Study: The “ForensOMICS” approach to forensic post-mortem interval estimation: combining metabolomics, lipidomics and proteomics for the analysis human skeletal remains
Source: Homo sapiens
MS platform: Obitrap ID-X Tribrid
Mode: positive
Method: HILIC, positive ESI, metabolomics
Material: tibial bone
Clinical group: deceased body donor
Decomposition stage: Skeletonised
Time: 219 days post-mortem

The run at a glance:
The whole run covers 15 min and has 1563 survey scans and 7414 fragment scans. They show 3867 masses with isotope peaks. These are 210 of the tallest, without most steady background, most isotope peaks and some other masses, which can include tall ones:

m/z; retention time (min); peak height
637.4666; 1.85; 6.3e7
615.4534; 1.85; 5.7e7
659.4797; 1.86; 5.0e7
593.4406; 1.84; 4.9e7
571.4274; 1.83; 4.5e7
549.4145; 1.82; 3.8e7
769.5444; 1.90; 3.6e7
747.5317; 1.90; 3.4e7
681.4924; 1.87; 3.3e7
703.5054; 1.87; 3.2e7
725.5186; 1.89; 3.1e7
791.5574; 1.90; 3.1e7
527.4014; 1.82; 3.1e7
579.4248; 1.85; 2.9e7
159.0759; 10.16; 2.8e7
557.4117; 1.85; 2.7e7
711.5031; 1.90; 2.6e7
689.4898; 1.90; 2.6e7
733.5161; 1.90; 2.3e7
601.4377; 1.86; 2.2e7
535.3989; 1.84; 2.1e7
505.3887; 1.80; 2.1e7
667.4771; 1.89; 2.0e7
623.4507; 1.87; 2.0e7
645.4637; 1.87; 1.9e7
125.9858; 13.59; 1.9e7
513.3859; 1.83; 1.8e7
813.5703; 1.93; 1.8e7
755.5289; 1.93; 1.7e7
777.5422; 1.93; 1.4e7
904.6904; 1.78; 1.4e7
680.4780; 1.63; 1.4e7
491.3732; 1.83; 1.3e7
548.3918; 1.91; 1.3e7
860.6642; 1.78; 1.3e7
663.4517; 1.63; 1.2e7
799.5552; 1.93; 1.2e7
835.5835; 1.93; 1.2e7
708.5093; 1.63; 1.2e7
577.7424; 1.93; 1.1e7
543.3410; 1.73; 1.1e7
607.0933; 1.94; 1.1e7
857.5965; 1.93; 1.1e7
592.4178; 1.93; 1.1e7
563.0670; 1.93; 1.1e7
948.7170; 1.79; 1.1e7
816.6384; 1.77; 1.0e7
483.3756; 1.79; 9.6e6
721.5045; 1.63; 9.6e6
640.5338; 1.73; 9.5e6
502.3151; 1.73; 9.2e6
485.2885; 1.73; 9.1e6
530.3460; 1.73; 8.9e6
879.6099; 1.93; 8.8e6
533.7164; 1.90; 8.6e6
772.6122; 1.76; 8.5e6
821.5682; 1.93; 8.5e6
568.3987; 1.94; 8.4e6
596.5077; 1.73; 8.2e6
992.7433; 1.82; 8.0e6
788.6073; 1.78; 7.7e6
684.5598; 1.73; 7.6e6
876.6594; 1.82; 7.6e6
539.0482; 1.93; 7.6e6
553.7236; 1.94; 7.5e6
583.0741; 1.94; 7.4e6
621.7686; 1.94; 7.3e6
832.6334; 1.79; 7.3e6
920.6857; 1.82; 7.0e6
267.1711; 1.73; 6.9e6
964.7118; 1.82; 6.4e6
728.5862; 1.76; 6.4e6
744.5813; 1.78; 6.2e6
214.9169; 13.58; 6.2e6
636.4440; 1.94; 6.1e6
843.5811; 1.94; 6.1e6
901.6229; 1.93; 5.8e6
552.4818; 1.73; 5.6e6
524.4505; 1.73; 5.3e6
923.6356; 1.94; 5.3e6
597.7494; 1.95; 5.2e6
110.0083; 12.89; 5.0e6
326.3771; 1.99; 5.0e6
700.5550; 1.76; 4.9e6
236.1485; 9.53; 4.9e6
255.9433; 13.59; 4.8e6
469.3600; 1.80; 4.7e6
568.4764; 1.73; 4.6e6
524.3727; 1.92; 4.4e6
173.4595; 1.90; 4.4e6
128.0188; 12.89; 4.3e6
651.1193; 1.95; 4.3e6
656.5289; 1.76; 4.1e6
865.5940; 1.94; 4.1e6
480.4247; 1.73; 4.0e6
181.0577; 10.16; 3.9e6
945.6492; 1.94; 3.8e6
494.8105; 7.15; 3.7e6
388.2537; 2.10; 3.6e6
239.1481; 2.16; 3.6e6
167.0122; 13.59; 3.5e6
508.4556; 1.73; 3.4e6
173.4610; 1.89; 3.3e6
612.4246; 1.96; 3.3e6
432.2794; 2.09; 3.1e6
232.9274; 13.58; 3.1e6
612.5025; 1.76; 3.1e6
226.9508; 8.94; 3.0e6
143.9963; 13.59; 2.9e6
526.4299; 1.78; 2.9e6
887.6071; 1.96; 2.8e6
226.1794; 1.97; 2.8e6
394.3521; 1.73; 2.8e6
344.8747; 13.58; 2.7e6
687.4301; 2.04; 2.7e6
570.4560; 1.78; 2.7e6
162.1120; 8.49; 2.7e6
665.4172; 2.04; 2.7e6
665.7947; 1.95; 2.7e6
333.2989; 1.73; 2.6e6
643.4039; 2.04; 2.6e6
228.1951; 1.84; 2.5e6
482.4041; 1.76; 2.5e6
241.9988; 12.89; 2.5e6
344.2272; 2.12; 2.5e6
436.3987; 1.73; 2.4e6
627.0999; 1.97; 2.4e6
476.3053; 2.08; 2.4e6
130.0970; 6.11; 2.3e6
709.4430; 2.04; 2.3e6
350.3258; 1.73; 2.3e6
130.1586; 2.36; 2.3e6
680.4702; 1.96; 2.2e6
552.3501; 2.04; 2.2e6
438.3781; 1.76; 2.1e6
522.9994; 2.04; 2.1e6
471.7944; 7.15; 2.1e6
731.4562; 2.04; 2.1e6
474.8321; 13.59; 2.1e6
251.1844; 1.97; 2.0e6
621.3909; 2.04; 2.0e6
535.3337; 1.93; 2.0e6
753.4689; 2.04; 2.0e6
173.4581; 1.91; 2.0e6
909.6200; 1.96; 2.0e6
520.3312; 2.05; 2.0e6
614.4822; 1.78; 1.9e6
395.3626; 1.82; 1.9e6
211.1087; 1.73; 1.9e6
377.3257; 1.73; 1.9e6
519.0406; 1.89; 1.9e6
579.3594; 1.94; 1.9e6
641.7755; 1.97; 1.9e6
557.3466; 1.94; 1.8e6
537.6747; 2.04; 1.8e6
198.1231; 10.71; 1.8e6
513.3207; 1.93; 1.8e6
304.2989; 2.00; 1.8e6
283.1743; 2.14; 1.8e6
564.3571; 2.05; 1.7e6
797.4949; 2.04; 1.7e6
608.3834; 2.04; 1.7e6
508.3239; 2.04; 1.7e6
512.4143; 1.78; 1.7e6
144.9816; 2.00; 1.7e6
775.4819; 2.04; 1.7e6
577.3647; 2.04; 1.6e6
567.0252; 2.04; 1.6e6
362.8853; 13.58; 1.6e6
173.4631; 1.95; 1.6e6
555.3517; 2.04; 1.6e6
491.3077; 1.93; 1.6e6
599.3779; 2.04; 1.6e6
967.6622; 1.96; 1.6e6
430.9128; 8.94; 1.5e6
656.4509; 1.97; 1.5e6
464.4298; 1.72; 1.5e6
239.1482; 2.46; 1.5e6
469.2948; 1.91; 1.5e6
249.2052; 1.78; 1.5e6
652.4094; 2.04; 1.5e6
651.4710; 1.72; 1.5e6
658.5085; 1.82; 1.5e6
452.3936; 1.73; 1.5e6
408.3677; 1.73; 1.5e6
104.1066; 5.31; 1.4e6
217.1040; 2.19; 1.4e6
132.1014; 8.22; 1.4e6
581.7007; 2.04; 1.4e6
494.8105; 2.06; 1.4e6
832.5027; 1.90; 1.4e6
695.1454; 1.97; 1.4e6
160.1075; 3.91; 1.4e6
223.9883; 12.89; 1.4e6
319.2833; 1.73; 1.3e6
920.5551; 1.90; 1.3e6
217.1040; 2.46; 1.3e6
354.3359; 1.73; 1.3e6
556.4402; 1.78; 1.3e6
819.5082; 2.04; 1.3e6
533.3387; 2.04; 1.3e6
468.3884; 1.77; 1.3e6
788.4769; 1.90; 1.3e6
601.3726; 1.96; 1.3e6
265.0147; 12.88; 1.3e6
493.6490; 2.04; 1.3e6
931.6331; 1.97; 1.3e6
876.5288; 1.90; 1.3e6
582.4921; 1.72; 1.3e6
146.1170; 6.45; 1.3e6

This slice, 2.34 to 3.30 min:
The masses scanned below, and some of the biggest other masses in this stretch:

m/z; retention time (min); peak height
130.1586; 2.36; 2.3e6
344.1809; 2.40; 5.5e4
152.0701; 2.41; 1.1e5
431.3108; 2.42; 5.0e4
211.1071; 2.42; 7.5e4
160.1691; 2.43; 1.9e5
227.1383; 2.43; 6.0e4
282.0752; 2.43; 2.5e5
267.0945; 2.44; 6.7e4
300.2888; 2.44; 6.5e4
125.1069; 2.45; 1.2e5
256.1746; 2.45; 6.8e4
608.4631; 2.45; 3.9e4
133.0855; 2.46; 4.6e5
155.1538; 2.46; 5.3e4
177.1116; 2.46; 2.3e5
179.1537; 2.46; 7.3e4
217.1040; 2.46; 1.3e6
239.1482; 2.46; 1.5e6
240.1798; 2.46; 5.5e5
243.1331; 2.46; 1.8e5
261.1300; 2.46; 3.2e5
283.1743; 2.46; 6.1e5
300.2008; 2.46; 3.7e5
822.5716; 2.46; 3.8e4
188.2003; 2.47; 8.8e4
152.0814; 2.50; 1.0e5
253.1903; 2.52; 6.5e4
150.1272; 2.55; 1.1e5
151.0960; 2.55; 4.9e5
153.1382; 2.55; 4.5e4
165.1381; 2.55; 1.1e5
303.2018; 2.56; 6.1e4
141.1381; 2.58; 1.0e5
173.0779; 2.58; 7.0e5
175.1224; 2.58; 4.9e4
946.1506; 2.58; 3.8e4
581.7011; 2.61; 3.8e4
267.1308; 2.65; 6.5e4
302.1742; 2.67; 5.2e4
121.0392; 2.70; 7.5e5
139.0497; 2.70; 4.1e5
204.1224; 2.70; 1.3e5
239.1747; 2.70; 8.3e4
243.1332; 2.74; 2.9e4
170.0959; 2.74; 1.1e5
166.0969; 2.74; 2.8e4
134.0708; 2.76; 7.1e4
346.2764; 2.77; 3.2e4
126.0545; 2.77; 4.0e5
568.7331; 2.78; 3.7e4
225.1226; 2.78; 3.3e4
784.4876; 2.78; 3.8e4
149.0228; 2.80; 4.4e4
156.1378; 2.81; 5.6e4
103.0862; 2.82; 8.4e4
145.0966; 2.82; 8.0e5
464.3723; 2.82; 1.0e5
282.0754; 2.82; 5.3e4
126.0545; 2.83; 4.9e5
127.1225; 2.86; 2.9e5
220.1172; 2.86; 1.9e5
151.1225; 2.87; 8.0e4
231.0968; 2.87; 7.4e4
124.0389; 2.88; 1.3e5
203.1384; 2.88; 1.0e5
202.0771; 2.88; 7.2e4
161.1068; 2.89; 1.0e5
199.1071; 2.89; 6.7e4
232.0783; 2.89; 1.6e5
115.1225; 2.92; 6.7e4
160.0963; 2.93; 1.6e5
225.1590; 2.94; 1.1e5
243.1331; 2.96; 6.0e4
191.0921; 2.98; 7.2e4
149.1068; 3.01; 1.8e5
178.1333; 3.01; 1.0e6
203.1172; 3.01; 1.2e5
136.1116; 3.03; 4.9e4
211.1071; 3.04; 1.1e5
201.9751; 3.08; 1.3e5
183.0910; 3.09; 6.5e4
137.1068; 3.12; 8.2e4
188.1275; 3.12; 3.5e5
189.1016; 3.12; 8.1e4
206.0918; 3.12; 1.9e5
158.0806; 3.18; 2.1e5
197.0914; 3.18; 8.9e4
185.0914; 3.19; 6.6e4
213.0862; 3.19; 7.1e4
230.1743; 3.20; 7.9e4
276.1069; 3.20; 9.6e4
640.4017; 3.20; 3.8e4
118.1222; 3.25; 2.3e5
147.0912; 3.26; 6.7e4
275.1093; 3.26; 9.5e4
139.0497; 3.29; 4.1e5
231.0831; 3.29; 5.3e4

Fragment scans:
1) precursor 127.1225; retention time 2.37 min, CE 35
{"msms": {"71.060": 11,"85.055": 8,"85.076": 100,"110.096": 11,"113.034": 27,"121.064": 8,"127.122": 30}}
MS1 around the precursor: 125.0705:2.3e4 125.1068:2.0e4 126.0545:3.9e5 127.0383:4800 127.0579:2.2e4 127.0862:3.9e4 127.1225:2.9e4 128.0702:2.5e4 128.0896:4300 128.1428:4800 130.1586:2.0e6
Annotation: Assigned product ions: 85.076 C4H9N2+, 71.060 C3H7N2+. Tentatively N,N'-Diisopropylcarbodiimide, CC(C)N=C=NC(C)C (C7H14N2, [M+H]+). (p = 0.54) The spectrum may be mixed.
Structure candidates for C7H14N2 [M+H]+, most likely first:
- N,N'-Diisopropylcarbodiimide, CC(C)N=C=NC(C)C, p=54%
- 5-methyl-3-propan-2-yl-2,3-dihydro-1H-pyrazole, CC1=CC(C(C)C)NN1, p=7%
- 5-methylhexane-2,3-diimine, CC(=N)C(=N)CC(C)C, p=4%
- none of these, p=35%

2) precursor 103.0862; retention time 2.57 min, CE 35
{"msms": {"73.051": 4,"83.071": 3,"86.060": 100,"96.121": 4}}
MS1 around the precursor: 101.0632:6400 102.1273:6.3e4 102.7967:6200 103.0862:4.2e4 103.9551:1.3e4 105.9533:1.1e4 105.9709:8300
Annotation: Ion C4H11N2O+, likely [M+H]+ of C4H10N2O; structure open. (p = 0.91).
Structure candidates for C4H10N2O [M+H]+, most likely first:
- N-(2-Aminoethyl)acetamide, CC(=O)NCCN, p=28%
- Gabamide, NCCCC(N)=O, p=13%
- none of these, p=59%

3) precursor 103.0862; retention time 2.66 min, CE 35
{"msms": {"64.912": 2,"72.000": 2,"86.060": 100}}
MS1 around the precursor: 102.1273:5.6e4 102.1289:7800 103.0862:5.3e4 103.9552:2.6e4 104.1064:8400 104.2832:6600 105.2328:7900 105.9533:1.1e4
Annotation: Ion C4H11N2O+, likely [M+H]+ of C4H10N2O; structure open. (p = 0.83).
Structure candidates for C4H10N2O [M+H]+, most likely first:
- N-(2-Aminoethyl)acetamide, CC(=O)NCCN, p=37%
- Gabamide, NCCCC(N)=O, p=12%
- none of these, p=51%

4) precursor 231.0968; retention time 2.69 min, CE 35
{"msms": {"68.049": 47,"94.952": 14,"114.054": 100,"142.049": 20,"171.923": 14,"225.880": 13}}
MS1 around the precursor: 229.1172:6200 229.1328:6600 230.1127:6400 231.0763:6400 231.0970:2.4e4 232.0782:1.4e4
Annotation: Ion C9H15N2O5+, likely [M+H]+ of C9H14N2O5; structure open. (p = 0.93).
Structure candidates for C9H14N2O5 [M+H]+, most likely first:
- COC(=O)CNC(=O)C1CC(O)CN1C=O (in silico), p=15%
- CC(NC(=O)C1CC(O)CN1C=O)C(=O)O (in silico), p=3%
- none of these, p=82%

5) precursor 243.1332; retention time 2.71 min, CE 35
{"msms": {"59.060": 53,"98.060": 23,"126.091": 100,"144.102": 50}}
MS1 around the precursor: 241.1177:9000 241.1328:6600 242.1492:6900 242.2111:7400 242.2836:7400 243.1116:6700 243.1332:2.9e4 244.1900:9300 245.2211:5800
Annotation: Assigned ions: 144.102 C7H14NO2+, 126.091 C7H12NO+, 98.060 C5H8NO+, 59.060 C2H7N2+. Composition C11H19N2O4+; not identified further. (p = 0.98)

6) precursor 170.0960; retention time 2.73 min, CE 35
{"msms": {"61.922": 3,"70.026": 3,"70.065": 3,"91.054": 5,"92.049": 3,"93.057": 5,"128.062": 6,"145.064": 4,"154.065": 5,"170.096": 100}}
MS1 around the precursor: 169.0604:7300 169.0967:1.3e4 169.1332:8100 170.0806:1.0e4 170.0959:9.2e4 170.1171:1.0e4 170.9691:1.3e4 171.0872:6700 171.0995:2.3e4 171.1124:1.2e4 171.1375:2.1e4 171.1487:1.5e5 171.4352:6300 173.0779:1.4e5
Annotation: Assigned product ions: 154.065 C11H8N+, 92.049 C6H6N+, 91.054 C7H7+, 70.065 C4H8N+. Best structure, with high confidence: Cyperquat, C[n+]1ccc(-c2ccccc2)cc1 (C12H12N, [M]+). (p = 0.95).
Structure candidates for C12H12N [M]+, most likely first:
- Cyperquat, C[n+]1ccc(-c2ccccc2)cc1, p=95%
- none of these, p=5%

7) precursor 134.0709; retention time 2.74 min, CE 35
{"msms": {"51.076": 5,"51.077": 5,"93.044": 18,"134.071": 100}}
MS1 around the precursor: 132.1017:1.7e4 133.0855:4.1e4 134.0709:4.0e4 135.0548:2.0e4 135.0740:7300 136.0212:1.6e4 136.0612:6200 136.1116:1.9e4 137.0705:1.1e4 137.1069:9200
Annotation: Composition C7H8N3+; not identified further. (p = 0.98)

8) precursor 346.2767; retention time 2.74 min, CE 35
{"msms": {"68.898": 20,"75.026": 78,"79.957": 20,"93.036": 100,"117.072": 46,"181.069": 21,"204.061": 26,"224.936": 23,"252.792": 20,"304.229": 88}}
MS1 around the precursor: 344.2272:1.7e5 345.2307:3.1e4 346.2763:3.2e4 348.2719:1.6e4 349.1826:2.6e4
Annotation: Tentative formulas, best first: C19H40NO2S+ 0.09. Precursor loses C3H6 to 304.229.

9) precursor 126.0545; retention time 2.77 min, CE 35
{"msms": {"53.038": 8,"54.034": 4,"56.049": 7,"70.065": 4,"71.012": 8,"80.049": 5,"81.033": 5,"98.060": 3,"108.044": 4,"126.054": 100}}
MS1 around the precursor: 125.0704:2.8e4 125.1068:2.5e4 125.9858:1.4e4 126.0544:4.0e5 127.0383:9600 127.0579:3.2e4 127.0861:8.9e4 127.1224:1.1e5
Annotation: Assigned product ions: 81.033 C5H5O+, 71.012 C3H3O2+, 56.049 C3H6N+, 53.038 C4H5+. Composition C6H8NO2+; not identified further. (p = 1.00)

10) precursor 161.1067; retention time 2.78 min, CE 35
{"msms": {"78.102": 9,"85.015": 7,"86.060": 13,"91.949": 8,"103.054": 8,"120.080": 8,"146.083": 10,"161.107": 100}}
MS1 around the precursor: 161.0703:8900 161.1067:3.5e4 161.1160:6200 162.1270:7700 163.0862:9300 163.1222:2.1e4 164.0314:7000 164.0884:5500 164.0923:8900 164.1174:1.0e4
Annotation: Composition C10H13N2+; not identified further. This scan alone may not settle the call.

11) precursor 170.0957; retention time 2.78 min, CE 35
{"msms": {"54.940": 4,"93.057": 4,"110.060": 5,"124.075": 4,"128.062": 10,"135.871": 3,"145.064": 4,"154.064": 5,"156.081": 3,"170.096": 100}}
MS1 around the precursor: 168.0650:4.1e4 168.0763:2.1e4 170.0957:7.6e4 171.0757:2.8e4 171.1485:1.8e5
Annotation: Peaks explained: 156.081 C11H10N+, 154.064 C11H8N+. Tentative composition C12H12N+.

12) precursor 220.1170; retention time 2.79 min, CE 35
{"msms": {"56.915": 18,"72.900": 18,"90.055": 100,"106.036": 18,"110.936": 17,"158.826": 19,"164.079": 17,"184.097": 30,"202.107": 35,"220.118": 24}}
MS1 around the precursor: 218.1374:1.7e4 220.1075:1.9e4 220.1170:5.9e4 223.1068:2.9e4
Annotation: Fragment formulas: 202.107 C9H16NO4+, 184.097 C9H14NO3+, 90.055 C3H8NO2+. Tentatively pantothenic acid, CC(C)(CO)C(O)C(=O)NCCC(=O)O (C9H17NO5, [M+H]+). (p = 0.53).
Structure candidates for C9H17NO5 [M+H]+, most likely first:
- pantothenic acid, CC(C)(CO)C(O)C(=O)NCCC(=O)O, p=53%
- none of these, p=47%

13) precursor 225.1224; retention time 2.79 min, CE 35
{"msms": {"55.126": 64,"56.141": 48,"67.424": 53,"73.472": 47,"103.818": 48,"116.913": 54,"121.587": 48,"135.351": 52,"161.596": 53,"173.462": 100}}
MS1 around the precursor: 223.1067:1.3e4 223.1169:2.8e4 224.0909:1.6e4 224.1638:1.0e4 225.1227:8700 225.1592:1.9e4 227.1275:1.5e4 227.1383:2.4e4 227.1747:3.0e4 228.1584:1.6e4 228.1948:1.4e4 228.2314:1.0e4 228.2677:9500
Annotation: Composition C11H17N2O3+; not identified further. This scan alone may not settle the call. Some main peaks are unassigned, so the spectrum may be mixed. The spectrum may be mixed.

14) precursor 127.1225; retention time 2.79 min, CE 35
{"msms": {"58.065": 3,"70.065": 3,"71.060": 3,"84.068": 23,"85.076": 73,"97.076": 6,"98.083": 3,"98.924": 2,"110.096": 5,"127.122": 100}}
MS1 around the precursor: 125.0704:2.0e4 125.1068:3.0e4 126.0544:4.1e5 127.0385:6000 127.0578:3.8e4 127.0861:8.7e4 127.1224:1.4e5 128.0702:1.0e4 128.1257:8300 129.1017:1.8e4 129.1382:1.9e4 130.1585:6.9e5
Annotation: Assigned product ions: 97.076 C5H9N2+, 85.076 C4H9N2+. Tentatively 2-butyl-4,5-dihydro-1H-imidazole, CCCCC1=NCCN1 (C7H14N2, [M+H]+). (p = 0.52).
Structure candidates for C7H14N2 [M+H]+, most likely first:
- 2-butyl-4,5-dihydro-1H-imidazole, CCCCC1=NCCN1, p=52%
- 4-butyl-2,3-dihydro-1H-imidazole, CCCCC1=CNCN1, p=5%
- none of these, p=43%

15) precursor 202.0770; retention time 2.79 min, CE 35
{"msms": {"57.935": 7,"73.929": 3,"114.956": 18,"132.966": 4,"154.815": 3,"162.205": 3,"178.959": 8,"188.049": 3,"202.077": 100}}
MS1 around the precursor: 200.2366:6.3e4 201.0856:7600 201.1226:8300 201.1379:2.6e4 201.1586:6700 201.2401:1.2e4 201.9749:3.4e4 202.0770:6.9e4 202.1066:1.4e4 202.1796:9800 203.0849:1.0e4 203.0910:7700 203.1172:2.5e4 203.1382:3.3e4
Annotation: Reads as inorganic or metal-containing ion. (p = 0.80)

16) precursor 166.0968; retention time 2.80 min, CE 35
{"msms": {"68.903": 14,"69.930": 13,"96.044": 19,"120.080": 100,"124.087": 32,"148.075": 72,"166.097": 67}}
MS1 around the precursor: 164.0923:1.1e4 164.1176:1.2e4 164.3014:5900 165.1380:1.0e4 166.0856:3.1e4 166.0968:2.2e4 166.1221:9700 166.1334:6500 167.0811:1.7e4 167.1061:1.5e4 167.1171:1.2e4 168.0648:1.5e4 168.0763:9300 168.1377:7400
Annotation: Composition C8H12N3O+; not identified further. This scan alone may not settle the call. The spectrum may be mixed.

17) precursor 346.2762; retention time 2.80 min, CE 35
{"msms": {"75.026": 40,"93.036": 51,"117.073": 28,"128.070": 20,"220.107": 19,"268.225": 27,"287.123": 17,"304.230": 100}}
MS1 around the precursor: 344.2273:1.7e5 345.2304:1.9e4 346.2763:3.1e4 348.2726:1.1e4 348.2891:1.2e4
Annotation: Tentative formulas, best first: C19H40NO2S+ 0.28. Precursor loses C3H6 to 304.230.

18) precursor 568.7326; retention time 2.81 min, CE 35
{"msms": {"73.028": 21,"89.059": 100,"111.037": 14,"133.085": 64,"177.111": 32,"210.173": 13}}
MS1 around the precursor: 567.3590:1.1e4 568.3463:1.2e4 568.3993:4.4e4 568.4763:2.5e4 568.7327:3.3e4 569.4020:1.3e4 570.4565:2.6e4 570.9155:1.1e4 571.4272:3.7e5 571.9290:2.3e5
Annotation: Unassigned. The spectrum may be mixed.

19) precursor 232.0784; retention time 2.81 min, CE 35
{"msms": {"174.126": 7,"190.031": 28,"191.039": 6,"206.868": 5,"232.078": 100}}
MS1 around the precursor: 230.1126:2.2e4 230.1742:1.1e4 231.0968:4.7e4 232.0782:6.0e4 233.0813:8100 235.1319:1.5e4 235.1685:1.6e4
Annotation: Tentative composition C13H14NOS+. (p = 0.87)

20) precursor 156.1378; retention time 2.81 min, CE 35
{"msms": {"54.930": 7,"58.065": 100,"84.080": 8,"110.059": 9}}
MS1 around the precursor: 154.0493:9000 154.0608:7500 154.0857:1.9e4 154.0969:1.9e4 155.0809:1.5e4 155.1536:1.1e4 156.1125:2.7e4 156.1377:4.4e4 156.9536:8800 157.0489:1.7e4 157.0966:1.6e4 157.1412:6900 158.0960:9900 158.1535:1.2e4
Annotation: Peaks explained: 84.080 C5H10N+, 58.065 C3H8N+. Ion C9H18NO+, likely [M+H]+ of C9H17NO; structure open. (p = 0.83).
Structure candidates for C9H17NO [M+H]+, most likely first:
- Triacetonamine, CC1(C)CC(=O)CC(C)(C)N1, p=34%
- none of these, p=66%

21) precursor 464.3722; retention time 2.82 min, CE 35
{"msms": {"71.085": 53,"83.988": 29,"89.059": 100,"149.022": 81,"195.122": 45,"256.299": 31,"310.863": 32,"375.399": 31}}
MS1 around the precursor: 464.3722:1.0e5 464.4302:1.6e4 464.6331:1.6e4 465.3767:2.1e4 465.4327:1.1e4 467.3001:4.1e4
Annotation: Peaks explained: 256.299 C17H38N+, 149.022 C8H5O3+, 71.085 C5H11+. Tentative composition C28H50NO4+. (p = 0.85)

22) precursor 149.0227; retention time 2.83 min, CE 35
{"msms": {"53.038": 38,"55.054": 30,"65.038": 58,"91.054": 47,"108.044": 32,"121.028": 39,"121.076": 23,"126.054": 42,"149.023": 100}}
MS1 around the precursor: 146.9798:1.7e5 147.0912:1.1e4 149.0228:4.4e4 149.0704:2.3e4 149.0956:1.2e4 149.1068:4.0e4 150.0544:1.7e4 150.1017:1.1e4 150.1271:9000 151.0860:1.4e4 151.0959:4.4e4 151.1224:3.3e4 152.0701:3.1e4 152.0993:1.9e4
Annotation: Fragments: 121.028 C7H5O2+, 65.038 C5H5+. Tentative composition C8H5O3+. The spectrum may be mixed.

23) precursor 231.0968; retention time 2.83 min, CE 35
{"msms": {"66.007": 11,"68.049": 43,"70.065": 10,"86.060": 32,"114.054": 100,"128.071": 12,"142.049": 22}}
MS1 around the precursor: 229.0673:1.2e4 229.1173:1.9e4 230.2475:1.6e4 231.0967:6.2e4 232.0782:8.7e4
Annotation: Peaks explained: 142.049 C6H8NO3+, 114.054 C5H8NO2+, 86.060 C4H8NO+, 70.065 C4H8N+, 68.049 C4H6N+. Ion C9H15N2O5+, likely [M+H]+ of C9H14N2O5; structure open. (p = 0.96).
Structure candidates for C9H14N2O5 [M+H]+, most likely first:
- COC(=O)CNC(=O)C1CC(O)CN1C=O (in silico), p=15%
- CC(NC(=O)C1CC(O)CN1C=O)C(=O)O (in silico), p=3%
- none of these, p=82%

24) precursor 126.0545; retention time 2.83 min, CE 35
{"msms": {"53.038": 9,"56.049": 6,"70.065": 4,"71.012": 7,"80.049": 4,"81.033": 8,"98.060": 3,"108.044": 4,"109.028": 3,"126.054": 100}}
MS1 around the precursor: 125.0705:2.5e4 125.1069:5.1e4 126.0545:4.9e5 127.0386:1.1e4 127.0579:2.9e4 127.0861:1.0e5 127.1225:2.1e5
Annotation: Assigned ions: 81.033 C5H5O+, 53.038 C4H5+. Composition C6H8NO2+; not identified further. (p = 1.00)

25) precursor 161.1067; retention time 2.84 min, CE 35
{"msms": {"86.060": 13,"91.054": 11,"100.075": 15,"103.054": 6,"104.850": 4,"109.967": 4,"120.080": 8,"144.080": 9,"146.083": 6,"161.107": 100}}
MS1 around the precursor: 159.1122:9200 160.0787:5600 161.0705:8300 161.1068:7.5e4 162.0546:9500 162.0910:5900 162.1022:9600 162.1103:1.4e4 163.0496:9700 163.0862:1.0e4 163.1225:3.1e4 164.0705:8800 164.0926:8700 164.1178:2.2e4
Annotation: Composition C10H13N2+; not identified further. This scan alone may not settle the call.

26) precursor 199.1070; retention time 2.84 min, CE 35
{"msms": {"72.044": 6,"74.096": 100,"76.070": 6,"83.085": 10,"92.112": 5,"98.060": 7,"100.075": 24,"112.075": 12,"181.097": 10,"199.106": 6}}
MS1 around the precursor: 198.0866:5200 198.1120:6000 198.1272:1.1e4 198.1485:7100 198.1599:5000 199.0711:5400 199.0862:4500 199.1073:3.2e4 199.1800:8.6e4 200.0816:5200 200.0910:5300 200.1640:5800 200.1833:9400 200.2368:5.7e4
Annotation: Ion C9H15N2O3+, likely [M+H]+ of C9H14N2O3; structure open. (p = 0.73) The spectrum may be mixed.

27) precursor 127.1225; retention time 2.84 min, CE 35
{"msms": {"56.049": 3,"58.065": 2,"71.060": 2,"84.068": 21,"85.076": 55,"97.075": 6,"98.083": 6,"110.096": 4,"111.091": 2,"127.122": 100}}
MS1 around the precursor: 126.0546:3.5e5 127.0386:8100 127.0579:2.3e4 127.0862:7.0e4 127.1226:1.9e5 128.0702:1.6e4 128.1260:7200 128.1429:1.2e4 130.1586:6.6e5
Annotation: Assigned product ions: 97.075 C5H9N2+, 85.076 C4H9N2+. Tentatively 2-butyl-4,5-dihydro-1H-imidazole, CCCCC1=NCCN1 (C7H14N2, [M+H]+). (p = 0.52).
Structure candidates for C7H14N2 [M+H]+, most likely first:
- 2-butyl-4,5-dihydro-1H-imidazole, CCCCC1=NCCN1, p=52%
- 4-butyl-2,3-dihydro-1H-imidazole, CCCCC1=CNCN1, p=5%
- none of these, p=43%

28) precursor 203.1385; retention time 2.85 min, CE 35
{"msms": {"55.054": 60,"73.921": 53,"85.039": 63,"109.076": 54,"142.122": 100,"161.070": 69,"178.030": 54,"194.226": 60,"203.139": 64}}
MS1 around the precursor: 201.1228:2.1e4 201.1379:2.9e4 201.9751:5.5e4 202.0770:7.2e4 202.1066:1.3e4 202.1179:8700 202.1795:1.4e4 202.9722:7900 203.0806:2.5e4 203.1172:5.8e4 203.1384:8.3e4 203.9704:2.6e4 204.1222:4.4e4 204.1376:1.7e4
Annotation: Assigned product ions: 142.122 C8H16NO+, 109.076 C6H9N2+, 85.039 C3H5N2O+, 55.054 C4H7+. Tentative composition C9H19N2O3+. (p = 0.52) The spectrum may be mixed.

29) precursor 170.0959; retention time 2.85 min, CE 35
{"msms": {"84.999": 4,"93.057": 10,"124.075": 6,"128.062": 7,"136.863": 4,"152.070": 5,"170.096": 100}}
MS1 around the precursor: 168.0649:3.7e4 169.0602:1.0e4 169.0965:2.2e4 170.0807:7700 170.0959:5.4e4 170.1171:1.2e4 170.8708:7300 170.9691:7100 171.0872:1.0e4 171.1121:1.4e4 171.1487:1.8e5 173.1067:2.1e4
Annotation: Composition C12H12N+; not identified further.

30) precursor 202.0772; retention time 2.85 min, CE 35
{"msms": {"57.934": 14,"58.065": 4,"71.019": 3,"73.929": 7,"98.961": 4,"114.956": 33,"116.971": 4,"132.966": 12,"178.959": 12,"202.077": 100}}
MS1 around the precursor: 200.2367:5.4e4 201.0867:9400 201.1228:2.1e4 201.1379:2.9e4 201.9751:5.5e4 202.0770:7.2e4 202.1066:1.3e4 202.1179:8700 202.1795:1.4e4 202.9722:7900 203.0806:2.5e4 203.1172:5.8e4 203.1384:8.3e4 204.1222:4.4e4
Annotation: Reads as inorganic or metal-containing ion. (p = 0.80) The spectrum may be mixed.

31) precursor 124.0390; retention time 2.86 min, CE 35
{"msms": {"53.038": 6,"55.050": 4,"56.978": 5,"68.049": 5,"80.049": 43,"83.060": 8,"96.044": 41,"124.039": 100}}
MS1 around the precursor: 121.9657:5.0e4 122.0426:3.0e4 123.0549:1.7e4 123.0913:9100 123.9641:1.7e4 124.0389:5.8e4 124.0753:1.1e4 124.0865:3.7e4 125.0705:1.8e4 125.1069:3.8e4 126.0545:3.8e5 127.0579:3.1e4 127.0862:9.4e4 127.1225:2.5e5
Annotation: Fragments: 96.044 C5H6NO+, 80.049 C5H6N+. [M+H]+ of C6H5NO2, probably nicotinic acid, O=C(O)c1cccnc1. (p = 0.73) Class: Pyridines and derivatives. The spectrum may be mixed.
Structure candidates for C6H5NO2 [M+H]+, most likely first:
- nicotinic acid, O=C(O)c1cccnc1, p=73%
- Isonicotinic acid, O=C(O)c1ccncc1, p=7%
- 1,4-dihydrofuro[3,4-b]pyrrol-6-one, O=C1OCc2cc[nH]c21, p=3%
- none of these, p=17%

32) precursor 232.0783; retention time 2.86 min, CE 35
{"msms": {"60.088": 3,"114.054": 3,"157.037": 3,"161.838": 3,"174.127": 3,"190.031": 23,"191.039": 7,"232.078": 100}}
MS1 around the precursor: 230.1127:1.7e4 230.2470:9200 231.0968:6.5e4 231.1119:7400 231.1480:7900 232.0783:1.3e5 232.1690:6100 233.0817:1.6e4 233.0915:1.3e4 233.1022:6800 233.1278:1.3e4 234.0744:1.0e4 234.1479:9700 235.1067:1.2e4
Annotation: Composition C13H14NOS+; not identified further. This scan alone may not settle the call. (p = 0.97)

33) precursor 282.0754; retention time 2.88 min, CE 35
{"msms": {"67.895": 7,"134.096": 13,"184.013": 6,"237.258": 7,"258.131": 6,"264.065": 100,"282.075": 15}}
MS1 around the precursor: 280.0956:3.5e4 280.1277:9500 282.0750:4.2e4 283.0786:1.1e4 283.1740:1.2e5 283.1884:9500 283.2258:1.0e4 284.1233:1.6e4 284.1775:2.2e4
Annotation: Tentative composition C16H12NO4+. This scan alone may not settle the call. (p = 0.87)

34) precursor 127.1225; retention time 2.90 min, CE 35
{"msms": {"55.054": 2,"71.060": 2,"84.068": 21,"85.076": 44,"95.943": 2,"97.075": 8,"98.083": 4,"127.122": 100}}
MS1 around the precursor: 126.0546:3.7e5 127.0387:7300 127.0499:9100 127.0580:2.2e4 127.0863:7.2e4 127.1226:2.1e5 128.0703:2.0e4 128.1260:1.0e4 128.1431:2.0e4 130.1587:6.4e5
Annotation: Assigned ions: 97.075 C5H9N2+, 85.076 C4H9N2+, 71.060 C3H7N2+, 55.054 C4H7+. Tentatively 2-butyl-4,5-dihydro-1H-imidazole, CCCCC1=NCCN1 (C7H14N2, [M+H]+). (p = 0.53).
Structure candidates for C7H14N2 [M+H]+, most likely first:
- 2-butyl-4,5-dihydro-1H-imidazole, CCCCC1=NCCN1, p=53%
- 4-butyl-2,3-dihydro-1H-imidazole, CCCCC1=CNCN1, p=5%
- none of these, p=42%

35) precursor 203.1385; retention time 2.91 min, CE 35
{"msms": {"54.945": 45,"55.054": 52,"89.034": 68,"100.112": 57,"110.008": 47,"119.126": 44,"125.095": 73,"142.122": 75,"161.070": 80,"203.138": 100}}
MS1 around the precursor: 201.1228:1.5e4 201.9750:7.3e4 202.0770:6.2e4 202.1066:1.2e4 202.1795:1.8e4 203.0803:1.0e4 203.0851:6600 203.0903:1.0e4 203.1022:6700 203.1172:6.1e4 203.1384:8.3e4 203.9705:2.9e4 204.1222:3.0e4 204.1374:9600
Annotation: Composition C9H19N2O3+; not identified further. This scan alone may not settle the call. The spectrum may be mixed.

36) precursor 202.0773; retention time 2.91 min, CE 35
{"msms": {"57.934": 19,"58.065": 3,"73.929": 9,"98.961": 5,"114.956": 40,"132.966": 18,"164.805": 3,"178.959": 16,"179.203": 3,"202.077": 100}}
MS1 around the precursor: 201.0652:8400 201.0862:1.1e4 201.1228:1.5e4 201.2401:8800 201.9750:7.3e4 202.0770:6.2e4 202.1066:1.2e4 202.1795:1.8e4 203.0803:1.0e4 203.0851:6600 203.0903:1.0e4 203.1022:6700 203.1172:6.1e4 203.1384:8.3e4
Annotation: Reads as inorganic or metal-containing ion. (p = 0.80) The spectrum may be mixed.

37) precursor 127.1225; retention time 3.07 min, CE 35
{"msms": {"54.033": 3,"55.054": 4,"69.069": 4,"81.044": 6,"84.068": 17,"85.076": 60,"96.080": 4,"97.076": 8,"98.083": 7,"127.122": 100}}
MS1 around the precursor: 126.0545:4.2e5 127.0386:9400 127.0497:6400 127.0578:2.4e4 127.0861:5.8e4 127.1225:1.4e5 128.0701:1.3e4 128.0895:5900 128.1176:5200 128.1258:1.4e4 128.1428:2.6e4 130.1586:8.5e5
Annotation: Peaks explained: 97.076 C5H9N2+, 85.076 C4H9N2+, 69.069 C5H9+. Tentatively 2-butyl-4,5-dihydro-1H-imidazole, CCCCC1=NCCN1 (C7H14N2, [M+H]+). (p = 0.52).
Structure candidates for C7H14N2 [M+H]+, most likely first:
- 2-butyl-4,5-dihydro-1H-imidazole, CCCCC1=NCCN1, p=52%
- 4-butyl-2,3-dihydro-1H-imidazole, CCCCC1=CNCN1, p=5%
- none of these, p=43%

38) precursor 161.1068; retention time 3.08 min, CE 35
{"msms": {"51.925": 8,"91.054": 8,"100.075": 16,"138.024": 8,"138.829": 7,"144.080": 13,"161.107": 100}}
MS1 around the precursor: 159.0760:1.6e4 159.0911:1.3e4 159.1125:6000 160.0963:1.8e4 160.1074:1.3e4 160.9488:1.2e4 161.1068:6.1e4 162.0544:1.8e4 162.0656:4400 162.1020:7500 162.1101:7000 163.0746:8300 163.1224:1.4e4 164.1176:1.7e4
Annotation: Assigned product ions: 144.080 C10H10N+, 91.054 C7H7+. Ion C10H13N2+, likely [M+H]+ of C10H12N2; structure open.

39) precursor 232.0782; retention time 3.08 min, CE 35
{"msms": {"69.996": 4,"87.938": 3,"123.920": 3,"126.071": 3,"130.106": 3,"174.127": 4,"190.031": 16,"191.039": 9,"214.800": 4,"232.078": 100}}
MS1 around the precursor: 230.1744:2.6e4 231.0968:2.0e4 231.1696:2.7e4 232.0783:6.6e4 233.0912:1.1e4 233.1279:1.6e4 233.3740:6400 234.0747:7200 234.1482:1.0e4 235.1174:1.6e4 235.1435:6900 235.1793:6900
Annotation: Composition C13H14NOS+; not identified further. This scan alone may not settle the call. (p = 0.97)

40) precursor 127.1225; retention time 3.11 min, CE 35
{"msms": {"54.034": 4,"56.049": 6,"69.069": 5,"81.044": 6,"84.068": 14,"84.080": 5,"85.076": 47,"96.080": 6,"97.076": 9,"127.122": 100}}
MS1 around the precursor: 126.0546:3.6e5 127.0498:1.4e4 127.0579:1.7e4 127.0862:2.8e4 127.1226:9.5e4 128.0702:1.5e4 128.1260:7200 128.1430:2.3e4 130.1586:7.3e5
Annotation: Peaks explained: 97.076 C5H9N2+, 96.080 C6H10N+, 85.076 C4H9N2+. Tentatively 2-butyl-4,5-dihydro-1H-imidazole, CCCCC1=NCCN1 (C7H14N2, [M+H]+). (p = 0.50).
Structure candidates for C7H14N2 [M+H]+, most likely first:
- 2-butyl-4,5-dihydro-1H-imidazole, CCCCC1=NCCN1, p=50%
- 4-butyl-2,3-dihydro-1H-imidazole, CCCCC1=CNCN1, p=5%
- none of these, p=45%

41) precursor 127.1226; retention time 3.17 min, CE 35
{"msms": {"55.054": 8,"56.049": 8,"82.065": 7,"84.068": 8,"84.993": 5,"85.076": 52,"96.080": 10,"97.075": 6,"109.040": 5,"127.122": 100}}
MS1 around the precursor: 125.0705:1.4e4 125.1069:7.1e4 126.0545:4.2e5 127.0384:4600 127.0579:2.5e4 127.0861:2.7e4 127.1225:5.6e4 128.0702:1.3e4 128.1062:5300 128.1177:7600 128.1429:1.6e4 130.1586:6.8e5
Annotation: Assigned ions: 96.080 C6H10N+, 85.076 C4H9N2+. Tentatively 2-butyl-4,5-dihydro-1H-imidazole, CCCCC1=NCCN1 (C7H14N2, [M+H]+). (p = 0.50).
Structure candidates for C7H14N2 [M+H]+, most likely first:
- 2-butyl-4,5-dihydro-1H-imidazole, CCCCC1=NCCN1, p=50%
- 4-butyl-2,3-dihydro-1H-imidazole, CCCCC1=CNCN1, p=5%
- none of these, p=45%

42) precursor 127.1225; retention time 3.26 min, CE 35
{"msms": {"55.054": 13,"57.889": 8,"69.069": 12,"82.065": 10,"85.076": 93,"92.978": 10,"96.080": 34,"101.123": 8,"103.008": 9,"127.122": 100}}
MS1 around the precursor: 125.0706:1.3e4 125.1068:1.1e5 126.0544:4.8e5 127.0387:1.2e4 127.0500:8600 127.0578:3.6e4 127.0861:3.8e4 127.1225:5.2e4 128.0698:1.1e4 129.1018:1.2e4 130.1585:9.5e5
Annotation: Assigned ions: 96.080 C6H10N+, 85.076 C4H9N2+, 82.065 C5H8N+, 69.069 C5H9+, 55.054 C4H7+. Ion C7H15N2+, likely [M+H]+ of C7H14N2; structure open. (p = 0.74) The spectrum may be mixed.
Structure candidates for C7H14N2 [M+H]+, most likely first:
- N,N'-Diisopropylcarbodiimide, CC(C)N=C=NC(C)C, p=31%
- none of these, p=69%

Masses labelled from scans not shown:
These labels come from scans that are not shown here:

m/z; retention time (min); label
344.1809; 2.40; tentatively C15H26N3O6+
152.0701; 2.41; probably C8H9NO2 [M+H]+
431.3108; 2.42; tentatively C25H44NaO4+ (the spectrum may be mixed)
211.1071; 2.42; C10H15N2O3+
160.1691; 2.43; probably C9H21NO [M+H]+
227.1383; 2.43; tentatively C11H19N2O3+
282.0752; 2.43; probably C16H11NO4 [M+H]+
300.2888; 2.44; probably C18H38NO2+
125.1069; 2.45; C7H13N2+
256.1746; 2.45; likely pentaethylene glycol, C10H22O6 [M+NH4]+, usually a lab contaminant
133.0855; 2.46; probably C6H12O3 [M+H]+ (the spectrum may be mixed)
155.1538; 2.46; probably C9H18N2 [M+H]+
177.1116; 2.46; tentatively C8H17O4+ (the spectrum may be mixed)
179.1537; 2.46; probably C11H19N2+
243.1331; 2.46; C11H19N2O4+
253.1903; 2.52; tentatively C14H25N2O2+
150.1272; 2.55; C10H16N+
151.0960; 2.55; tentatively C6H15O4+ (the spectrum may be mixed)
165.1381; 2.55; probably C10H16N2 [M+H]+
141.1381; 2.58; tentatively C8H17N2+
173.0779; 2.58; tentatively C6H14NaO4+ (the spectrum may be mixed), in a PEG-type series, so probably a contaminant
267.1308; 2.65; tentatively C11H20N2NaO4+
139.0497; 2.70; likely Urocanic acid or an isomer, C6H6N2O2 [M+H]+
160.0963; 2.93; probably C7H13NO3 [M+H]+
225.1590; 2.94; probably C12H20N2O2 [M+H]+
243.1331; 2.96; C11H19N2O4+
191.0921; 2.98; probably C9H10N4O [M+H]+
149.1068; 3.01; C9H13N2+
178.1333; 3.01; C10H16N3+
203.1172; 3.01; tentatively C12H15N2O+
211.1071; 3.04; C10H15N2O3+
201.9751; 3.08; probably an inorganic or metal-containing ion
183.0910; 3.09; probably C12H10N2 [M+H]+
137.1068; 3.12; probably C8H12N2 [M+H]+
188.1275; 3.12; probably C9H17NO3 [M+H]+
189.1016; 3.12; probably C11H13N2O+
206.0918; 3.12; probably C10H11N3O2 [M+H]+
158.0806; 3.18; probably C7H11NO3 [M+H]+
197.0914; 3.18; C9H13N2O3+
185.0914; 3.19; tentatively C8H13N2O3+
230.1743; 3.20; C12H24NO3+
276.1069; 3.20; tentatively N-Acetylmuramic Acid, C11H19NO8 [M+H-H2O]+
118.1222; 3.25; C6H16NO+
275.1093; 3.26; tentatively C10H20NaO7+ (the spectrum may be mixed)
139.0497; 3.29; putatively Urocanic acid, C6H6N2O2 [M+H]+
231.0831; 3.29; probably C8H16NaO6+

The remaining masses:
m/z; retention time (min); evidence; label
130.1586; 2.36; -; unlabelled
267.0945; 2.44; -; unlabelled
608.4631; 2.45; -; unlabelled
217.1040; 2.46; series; likely a PEG-type polymer or detergent, in a series with steps of C2H4O
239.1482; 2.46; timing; probably [M+H]+ of the molecule that gives 256.1746 (likely pentaethylene glycol), usually a lab contaminant
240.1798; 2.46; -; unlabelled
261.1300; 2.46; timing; probably [M+Na]+ of the molecule that gives 256.1746 (likely pentaethylene glycol), usually a lab contaminant
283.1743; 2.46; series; likely a PEG-type polymer or detergent, in a series with steps of C2H4O
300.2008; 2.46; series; likely a PEG-type polymer or detergent, in a series with steps of C2H4O
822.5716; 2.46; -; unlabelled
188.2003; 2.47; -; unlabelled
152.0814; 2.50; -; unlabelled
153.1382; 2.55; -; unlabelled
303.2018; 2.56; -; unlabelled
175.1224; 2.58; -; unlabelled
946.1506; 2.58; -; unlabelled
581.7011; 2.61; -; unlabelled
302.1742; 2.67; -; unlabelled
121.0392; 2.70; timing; probably [M+H-H2O]+ of the molecule that gives 139.0497 (likely Urocanic acid or an isomer)
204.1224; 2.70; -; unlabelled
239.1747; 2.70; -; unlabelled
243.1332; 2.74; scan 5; C11H19N2O4+
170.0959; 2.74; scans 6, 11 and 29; Cyperquat, C12H12N [M]+
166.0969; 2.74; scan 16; probably C8H12N3O+ (the spectrum may be mixed)
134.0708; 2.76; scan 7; C7H8N3+
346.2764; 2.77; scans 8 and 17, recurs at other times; unlabelled (perhaps background, or a peak's tail)
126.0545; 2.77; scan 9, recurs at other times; C6H8NO2+ (perhaps background, or a peak's tail)
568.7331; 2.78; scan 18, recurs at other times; unlabelled (perhaps background, or a peak's tail)
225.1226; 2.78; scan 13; probably C11H17N2O3+ (the spectrum may be mixed)
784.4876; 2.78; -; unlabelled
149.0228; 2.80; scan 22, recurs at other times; tentatively C8H5O3+ (the spectrum may be mixed) (perhaps background, or a peak's tail)
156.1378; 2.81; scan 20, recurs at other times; probably C9H17NO [M+H]+ (perhaps background, or a peak's tail)
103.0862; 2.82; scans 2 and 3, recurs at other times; probably C4H10N2O [M+H]+ (perhaps background, or a peak's tail)
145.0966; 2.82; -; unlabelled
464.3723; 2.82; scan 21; tentatively C28H50NO4+
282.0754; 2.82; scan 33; tentatively C16H12NO4+
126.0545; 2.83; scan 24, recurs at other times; C6H8NO2+ (perhaps background, or a peak's tail)
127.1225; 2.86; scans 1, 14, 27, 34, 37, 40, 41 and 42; tentatively N,N'-Diisopropylcarbodiimide, C7H14N2 [M+H]+ (the spectrum may be mixed), usually a lab contaminant
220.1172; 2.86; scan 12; tentatively pantothenic acid, C9H17NO5 [M+H]+
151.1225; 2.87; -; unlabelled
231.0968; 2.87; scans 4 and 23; probably C9H14N2O5 [M+H]+
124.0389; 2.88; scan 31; likely nicotinic acid, C6H5NO2 [M+H]+ (the spectrum may be mixed)
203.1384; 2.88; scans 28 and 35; tentatively C9H19N2O3+ (the spectrum may be mixed)
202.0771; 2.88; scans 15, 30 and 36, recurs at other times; probably an inorganic or metal-containing ion (perhaps background, or a peak's tail)
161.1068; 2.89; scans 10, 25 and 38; probably C10H12N2 [M+H]+
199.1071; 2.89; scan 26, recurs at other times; probably C9H14N2O3 [M+H]+ (the spectrum may be mixed) (perhaps background, or a peak's tail)
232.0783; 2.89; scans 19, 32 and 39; tentatively C13H14NOS+
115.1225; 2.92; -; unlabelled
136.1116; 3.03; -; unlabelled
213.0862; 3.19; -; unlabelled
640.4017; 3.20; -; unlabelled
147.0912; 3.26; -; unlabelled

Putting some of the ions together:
- At 2.45 min, 3 masses probably come from one molecule, likely pentaethylene glycol (C10H22O6), usually a lab contaminant: 256.1746 [M+NH4]+, 239.1482 [M+H]+ and 261.1300 [M+Na]+.
- At 2.70 min, 2 masses probably come from one molecule, likely Urocanic acid or an isomer (C6H6N2O2): 139.0497 [M+H]+ and 121.0392 [M+H-H2O]+.